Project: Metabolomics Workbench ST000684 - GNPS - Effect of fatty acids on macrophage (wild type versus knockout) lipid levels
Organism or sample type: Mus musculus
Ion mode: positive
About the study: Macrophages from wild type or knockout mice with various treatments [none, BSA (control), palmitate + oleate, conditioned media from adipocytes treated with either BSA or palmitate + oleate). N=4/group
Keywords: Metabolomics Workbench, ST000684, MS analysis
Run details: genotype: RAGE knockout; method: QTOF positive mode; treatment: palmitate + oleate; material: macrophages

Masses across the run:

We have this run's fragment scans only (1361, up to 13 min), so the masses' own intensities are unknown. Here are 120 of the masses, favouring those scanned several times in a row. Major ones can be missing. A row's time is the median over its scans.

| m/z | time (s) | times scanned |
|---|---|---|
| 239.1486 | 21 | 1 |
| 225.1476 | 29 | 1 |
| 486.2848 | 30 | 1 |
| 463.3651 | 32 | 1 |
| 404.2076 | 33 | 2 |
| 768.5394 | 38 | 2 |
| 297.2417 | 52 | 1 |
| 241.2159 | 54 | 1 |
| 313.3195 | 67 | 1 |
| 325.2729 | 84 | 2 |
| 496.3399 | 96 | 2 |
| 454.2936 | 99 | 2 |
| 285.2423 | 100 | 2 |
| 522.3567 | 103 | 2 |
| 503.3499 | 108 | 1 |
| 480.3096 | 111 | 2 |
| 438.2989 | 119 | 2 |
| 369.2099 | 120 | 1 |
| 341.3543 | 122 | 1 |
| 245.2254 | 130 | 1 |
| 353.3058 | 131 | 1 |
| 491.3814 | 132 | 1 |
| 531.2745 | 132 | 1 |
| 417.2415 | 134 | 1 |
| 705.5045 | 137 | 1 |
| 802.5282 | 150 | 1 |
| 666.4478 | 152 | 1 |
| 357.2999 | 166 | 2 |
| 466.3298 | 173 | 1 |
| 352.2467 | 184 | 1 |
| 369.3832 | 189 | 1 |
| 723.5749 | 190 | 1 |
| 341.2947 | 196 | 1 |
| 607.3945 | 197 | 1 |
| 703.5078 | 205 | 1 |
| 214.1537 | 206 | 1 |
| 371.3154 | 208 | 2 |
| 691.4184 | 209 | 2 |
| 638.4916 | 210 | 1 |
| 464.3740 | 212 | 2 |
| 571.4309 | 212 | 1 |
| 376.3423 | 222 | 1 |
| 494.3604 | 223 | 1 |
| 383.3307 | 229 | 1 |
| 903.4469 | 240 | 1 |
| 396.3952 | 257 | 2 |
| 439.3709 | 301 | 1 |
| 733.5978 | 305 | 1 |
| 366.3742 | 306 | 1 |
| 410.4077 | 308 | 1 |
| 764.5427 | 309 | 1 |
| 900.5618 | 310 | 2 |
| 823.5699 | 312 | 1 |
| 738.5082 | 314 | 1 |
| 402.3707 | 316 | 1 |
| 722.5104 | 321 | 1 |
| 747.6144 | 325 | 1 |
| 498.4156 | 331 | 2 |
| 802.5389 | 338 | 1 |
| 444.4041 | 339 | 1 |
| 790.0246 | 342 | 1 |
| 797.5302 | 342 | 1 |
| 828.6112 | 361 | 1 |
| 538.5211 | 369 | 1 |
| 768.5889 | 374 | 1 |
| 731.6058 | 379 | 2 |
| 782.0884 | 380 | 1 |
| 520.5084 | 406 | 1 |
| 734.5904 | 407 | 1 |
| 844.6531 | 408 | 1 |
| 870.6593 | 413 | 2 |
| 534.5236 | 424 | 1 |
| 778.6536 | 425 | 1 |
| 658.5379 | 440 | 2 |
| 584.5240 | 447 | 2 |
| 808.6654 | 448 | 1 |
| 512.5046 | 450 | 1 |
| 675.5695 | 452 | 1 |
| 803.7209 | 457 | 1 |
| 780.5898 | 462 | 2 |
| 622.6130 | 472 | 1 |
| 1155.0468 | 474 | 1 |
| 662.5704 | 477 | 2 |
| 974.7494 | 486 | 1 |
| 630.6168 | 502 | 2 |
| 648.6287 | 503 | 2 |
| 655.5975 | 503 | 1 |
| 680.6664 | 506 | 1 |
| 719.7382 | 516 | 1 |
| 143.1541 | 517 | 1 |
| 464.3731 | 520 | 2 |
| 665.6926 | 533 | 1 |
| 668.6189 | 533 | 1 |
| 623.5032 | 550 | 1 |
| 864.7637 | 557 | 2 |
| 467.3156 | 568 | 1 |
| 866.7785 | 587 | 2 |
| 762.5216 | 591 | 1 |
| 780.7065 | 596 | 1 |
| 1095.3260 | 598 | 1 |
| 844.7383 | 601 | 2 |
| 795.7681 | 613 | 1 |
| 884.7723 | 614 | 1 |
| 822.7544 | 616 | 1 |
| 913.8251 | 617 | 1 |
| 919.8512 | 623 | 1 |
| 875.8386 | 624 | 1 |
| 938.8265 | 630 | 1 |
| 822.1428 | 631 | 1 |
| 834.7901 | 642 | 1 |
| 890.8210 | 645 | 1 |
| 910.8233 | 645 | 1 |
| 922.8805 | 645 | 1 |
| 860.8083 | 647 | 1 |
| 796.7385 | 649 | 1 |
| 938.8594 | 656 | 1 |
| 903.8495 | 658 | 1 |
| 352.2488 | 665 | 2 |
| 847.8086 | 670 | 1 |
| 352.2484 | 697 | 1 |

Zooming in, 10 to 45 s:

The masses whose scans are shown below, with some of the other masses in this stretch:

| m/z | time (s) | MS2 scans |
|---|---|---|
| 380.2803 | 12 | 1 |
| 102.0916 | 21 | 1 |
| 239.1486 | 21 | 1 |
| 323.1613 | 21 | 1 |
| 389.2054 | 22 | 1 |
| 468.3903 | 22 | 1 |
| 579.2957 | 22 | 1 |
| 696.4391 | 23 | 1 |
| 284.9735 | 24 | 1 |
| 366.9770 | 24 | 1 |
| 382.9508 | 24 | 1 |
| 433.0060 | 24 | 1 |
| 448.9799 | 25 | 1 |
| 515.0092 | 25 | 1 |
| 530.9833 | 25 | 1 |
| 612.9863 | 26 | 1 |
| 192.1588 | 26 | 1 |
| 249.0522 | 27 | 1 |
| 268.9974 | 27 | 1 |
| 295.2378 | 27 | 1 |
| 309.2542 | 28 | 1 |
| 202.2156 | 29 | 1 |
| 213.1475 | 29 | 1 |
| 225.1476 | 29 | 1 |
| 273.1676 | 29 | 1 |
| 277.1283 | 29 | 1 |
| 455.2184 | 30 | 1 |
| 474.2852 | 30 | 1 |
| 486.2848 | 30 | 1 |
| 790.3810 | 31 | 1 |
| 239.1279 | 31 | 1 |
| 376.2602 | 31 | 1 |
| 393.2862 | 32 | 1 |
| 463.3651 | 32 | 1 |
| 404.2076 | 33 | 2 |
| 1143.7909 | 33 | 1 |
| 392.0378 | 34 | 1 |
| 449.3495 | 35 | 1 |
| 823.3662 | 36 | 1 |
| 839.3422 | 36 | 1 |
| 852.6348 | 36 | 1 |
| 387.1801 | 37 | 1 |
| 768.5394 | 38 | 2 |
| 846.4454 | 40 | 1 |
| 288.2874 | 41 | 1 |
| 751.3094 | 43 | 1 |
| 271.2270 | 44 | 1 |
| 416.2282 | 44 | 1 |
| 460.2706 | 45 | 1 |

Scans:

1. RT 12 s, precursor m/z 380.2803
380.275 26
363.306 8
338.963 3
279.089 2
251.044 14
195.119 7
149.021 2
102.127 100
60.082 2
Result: Fragments with one fitting formula: 102.127 C6H16N+. Formula candidates: C22H38NO4+, score 0.27. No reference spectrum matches.

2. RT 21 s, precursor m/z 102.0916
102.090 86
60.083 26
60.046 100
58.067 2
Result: Tentative composition C5H12NO+.

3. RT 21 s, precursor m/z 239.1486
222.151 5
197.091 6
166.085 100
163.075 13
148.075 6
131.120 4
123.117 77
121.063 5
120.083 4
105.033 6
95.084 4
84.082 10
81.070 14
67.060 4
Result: Tentative composition C10H23O6+. The call may need more than this one scan.

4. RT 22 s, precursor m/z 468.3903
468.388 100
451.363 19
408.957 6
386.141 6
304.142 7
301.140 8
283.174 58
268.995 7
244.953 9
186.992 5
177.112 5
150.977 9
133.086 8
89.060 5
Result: [M+NH4]+ of C24H50O7; a weak lead is Hexaethylene glycol monododecyl ether, CCCCCCCCCCCCOCCOCCOCCOCCOCCOCCO or something close to it. Class: Organooxygen compounds.
Peak formulas, by exact mass:
283.174 = C12H27O7+
451.363 = C24H51O7+ loss of NH3
468.388 = precursor
Possible structures for C24H50O7 [M+NH4]+ (probability):
42% Hexaethylene glycol monododecyl ether, CCCCCCCCCCCCOCCOCCOCCOCCOCCOCCO
6% CC(C)CC(C)CC(CC(C)C)OCCOCCOCCOCCOCCOCCO
3% CC(C)CC(C)CC(OCCOCCOCCOCCOCCOCCO)C(C)(C)C
49% something else

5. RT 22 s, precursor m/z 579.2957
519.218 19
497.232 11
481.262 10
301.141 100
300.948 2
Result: Tentative composition C32H44NaO8+. A better scan would help confirm this.
Peak formulas, by exact mass:
301.141 = C16H22NaO4+

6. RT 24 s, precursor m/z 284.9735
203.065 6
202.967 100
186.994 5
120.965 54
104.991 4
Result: Likely inorganic or metal-containing ion.

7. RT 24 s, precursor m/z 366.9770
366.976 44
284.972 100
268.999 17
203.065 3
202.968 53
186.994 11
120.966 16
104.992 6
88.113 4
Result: Likely inorganic or metal-containing ion.

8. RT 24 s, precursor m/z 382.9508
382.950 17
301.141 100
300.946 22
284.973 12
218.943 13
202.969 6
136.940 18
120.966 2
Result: Likely inorganic or metal-containing ion.

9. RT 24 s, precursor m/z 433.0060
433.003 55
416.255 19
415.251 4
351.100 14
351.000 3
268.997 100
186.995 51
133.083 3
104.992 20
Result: Probably not a sample metabolite as such: salt cluster ion, C10H15O10Na6+.

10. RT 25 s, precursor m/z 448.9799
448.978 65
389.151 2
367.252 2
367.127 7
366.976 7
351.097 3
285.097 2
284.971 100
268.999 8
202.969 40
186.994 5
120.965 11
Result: Likely inorganic or metal-containing ion.

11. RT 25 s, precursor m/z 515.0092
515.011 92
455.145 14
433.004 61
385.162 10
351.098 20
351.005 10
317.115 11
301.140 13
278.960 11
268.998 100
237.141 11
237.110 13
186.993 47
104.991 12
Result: Probably not a sample metabolite as such: salt cluster ion, C12H18O12Na7+.

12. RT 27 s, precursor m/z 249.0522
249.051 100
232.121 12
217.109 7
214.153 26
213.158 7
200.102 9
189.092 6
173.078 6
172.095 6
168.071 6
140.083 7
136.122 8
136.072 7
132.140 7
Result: No confident formula. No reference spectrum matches.

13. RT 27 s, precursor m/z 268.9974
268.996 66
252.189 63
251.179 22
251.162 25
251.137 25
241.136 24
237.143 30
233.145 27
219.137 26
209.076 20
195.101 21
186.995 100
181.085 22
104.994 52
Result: Probably not a sample metabolite as such: salt cluster ion, C6H9O6Na4+. A better scan would help confirm this.

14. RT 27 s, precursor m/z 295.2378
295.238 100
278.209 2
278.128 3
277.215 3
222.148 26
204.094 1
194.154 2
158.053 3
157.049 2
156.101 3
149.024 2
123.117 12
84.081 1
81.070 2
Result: C17H31N2O2+; most likely C17H30N2O2 as [M+H]+. No structure assigned.
Peak formulas, by exact mass:
81.070 = C6H9+
84.081 = C5H10N+
123.117 = C9H15+
156.101 = C8H14NO2+
194.154 = C12H20NO+
222.148 = C13H20NO2+ loss of C4H11N
295.238 = precursor

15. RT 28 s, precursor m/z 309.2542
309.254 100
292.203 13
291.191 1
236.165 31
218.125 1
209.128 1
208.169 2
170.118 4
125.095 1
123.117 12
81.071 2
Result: Tentative composition C18H33N2O2+.
Peak formulas, by exact mass:
123.117 = C9H15+
170.118 = C9H16NO2+
208.169 = C13H22NO+
236.165 = C14H22NO2+ loss of C4H11N
309.254 = precursor

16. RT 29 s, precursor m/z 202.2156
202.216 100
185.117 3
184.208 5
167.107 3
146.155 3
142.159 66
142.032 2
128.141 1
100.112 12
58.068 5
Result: Formula candidates: C12H28NO+, score 0.81. Top candidate: [M+H]+ of C12H27NO. Assuming C12H28NO+: fragment formulas: 146.155 C8H20NO+, 142.159 C9H20N+, 100.112 C6H14N+. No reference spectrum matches.

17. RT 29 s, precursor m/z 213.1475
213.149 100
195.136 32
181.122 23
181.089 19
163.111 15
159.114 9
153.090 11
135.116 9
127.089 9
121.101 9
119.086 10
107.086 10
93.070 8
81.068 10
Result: Tentative composition C12H21O3+.

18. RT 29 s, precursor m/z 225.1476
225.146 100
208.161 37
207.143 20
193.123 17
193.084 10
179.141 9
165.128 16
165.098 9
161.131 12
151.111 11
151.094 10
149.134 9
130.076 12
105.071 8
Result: Losses from the precursor: CH2O2 to 179.141, CH2O2 + H2O to 161.131. Fragments with one fitting formula: 165.128 C11H17O+. No confident formula. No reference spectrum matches.

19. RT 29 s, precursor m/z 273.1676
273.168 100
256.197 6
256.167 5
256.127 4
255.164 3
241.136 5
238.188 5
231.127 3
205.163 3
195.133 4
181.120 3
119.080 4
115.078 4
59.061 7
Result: Fragments with one fitting formula: 59.061 C2H7N2+. No confident formula. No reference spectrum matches.

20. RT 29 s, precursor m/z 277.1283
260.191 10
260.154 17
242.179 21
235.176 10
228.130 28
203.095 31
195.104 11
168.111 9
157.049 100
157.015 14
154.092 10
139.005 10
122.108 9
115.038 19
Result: [M+H]+ of C12H20O7; best candidate, uncertain: Triethyl citrate, CCOC(=O)CC(O)(CC(=O)OCC)C(=O)OCC.

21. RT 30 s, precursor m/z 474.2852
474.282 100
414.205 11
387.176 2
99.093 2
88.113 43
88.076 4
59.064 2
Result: Fragments with one fitting formula: 88.113 C5H14N+, 88.076 C4H10NO+. Formula candidates: C27H40NO6+, score 0.34. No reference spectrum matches.

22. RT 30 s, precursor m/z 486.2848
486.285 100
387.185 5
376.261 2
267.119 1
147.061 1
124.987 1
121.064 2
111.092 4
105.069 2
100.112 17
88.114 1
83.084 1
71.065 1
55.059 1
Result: Fragments with one fitting formula: 111.092 C6H11N2+, 105.069 C8H9+, 100.112 C6H14N+, 83.084 C6H11+. No confident formula. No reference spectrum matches.

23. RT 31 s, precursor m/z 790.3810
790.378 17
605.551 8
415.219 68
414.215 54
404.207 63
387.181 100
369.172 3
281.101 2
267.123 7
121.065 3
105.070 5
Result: C44H56NO12+; most likely C22H26O6 as [2M+NH4]+. No structure assigned. Another ion of the same compound would help confirm this.
Peak formulas, by exact mass:
105.070 = C8H9+
267.123 = C14H19O5+
387.181 = C22H27O6+
404.207 = C22H30NO6+
415.219 = C17H35O11+
790.378 = precursor

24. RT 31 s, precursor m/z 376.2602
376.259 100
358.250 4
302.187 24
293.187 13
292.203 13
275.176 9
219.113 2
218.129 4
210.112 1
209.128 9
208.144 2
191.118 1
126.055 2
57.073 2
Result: [M+H]+ of C21H33N3O3; best candidate, uncertain: CC(C)(C)C(=O)Nc1cc(NC(=O)C(C)(C)C)cc(NC(=O)C(C)(C)C)c1. Class: Benzene and substituted derivatives.
Peak formulas, by exact mass:
126.055 = C6H8NO2+
191.118 = C11H15N2O+
208.144 = C11H18N3O+
209.128 = C11H17N2O2+
210.112 = C11H16NO3+
218.129 = C12H16N3O+
219.113 = C12H15N2O2+
275.176 = C16H23N2O2+
292.203 = C16H26N3O2+ loss of C5H8O
293.187 = C16H25N2O3+ loss of C5H9N
302.187 = C17H24N3O2+ loss of C4H10O
358.250 = C21H32N3O2+ loss of H2O
376.259 = precursor
Possible structures for C21H33N3O3 [M+H]+ (probability):
70% CC(C)(C)C(=O)Nc1cc(NC(=O)C(C)(C)C)cc(NC(=O)C(C)(C)C)c1
30% something else

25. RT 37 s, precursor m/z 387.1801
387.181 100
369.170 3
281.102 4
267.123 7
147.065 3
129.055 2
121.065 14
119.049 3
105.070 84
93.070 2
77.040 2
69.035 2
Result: The ion is C22H27O6+.
Peak formulas, by exact mass:
105.070 = C8H9+
121.065 = C8H9O+
267.123 = C14H19O5+
281.102 = C14H17O6+
387.181 = precursor

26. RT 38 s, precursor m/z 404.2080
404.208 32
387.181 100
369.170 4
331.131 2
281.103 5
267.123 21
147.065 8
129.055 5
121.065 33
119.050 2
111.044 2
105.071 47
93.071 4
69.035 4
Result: Appears at about the same time as scan 23, and the two masses fit one molecule, C22H26O6, as [2M+NH4]+ there and [M+NH4]+ here. So this ion is probably C22H30NO6+.
Peak formulas, by exact mass:
93.071 = C7H9+
105.071 = C8H9+
121.065 = C8H9O+
129.055 = C6H9O3+
147.065 = C6H11O4+
267.123 = C14H19O5+
281.103 = C14H17O6+
369.170 = C22H25O5+ loss of H2O + NH3
387.181 = C22H27O6+ loss of NH3
404.208 = precursor
Possible structures for C22H26O6 [M+NH4]+ (probability):
47% Cc1ccc(C2OC3COC(c4ccc(C)cc4)OC3C(C(O)CO)O2)cc1
6% Cc1cccc(C2OC3COC(c4cccc(C)c4)OC3C(C(O)CO)O2)c1
5% Cc1ccccc1C1OC2COC(c3ccccc3C)OC2C(C(O)CO)O1
4% Cc1ccc(C2OCC(C3OC(c4ccc(C)cc4)OC3C(O)CO)O2)cc1
38% something else

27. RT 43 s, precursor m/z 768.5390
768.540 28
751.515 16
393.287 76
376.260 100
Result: [2M+NH4]+ of C21H33N3O3; best candidate, uncertain: CC(C)(C)C(=O)Nc1cc(NC(=O)C(C)(C)C)cc(NC(=O)C(C)(C)C)c1. Another ion of the same compound would help confirm this.
Peak formulas, by exact mass:
376.260 = C21H34N3O3+
393.287 = C21H37N4O3+
751.515 = C42H67N6O6+ loss of NH3
768.540 = precursor

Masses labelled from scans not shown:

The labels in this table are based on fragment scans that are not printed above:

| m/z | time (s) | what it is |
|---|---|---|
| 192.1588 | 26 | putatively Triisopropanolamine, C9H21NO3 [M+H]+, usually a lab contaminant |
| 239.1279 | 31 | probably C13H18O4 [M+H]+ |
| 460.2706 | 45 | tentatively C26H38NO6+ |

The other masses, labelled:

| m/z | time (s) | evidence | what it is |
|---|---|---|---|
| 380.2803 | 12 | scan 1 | not assigned |
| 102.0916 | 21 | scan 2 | tentatively C5H12NO+ |
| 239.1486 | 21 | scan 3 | tentatively C10H23O6+ |
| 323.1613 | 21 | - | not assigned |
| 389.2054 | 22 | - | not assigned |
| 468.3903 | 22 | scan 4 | tentatively Hexaethylene glycol monododecyl ether or an isomer, C24H50O7 [M+NH4]+, usually a lab contaminant |
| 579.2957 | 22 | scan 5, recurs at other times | tentatively C32H44NaO8+ (perhaps background, or a peak's tail) |
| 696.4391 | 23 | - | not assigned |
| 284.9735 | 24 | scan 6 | probably an inorganic or metal-containing ion |
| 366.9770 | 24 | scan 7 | probably an inorganic or metal-containing ion |
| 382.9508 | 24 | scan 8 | probably an inorganic or metal-containing ion |
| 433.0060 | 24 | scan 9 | probably a salt cluster ion |
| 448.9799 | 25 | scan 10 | probably an inorganic or metal-containing ion |
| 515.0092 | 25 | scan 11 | probably a salt cluster ion |
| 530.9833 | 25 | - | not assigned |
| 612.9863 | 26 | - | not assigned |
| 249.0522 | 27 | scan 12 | not assigned |
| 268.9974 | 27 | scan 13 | probably a salt cluster ion |
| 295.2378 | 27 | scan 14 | probably C17H30N2O2 [M+H]+ |
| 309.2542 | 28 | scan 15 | tentatively C18H33N2O2+ |
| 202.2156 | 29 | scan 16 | not assigned |
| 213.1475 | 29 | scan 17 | tentatively C12H21O3+ |
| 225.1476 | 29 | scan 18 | not assigned |
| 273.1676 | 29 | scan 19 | not assigned |
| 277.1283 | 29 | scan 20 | tentatively Triethyl citrate, C12H20O7 [M+H]+, usually a lab contaminant |
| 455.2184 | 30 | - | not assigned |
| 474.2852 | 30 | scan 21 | not assigned |
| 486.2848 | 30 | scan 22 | not assigned |
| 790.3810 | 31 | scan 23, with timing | probably [2M+NH4]+ of the molecule that gives 404.2076 (C22H26O6) |
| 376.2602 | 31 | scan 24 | tentatively CC(C)(C)C(=O)Nc1cc(NC(=O)C(C)(C)C)cc(NC(=O)C(C)(C)C)c1, C21H33N3O3 [M+H]+, usually a lab contaminant |
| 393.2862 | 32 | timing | probably [M+NH4]+ of the molecule that gives 376.2602 (C21H33N3O3), usually a lab contaminant |
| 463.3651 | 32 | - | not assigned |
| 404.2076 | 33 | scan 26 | probably C22H26O6 [M+NH4]+ |
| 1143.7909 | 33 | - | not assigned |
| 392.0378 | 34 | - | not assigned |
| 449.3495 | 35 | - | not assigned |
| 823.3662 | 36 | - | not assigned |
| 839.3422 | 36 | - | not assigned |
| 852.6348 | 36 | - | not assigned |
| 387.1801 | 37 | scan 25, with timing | probably [M+H]+ of the molecule that gives 404.2076 (C22H26O6) |
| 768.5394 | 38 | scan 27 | tentatively CC(C)(C)C(=O)Nc1cc(NC(=O)C(C)(C)C)cc(NC(=O)C(C)(C)C)c1, C21H33N3O3 [2M+NH4]+, usually a lab contaminant |
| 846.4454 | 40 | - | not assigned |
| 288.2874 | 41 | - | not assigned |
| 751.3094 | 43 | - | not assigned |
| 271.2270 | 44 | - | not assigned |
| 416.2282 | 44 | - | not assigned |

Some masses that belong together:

- At 31 s, 2 masses probably come from one molecule, tentatively CC(C)(C)C(=O)Nc1cc(NC(=O)C(C)(C)C)cc(NC(=O)C(C)(C)C)c1 (C21H33N3O3), usually a lab contaminant: 376.2602 [M+H]+ and 393.2862 [M+NH4]+.
- At 33 s, 3 masses probably come from one molecule, C22H26O6: 404.2076 [M+NH4]+, 387.1801 [M+H]+ and 790.3810 [2M+NH4]+.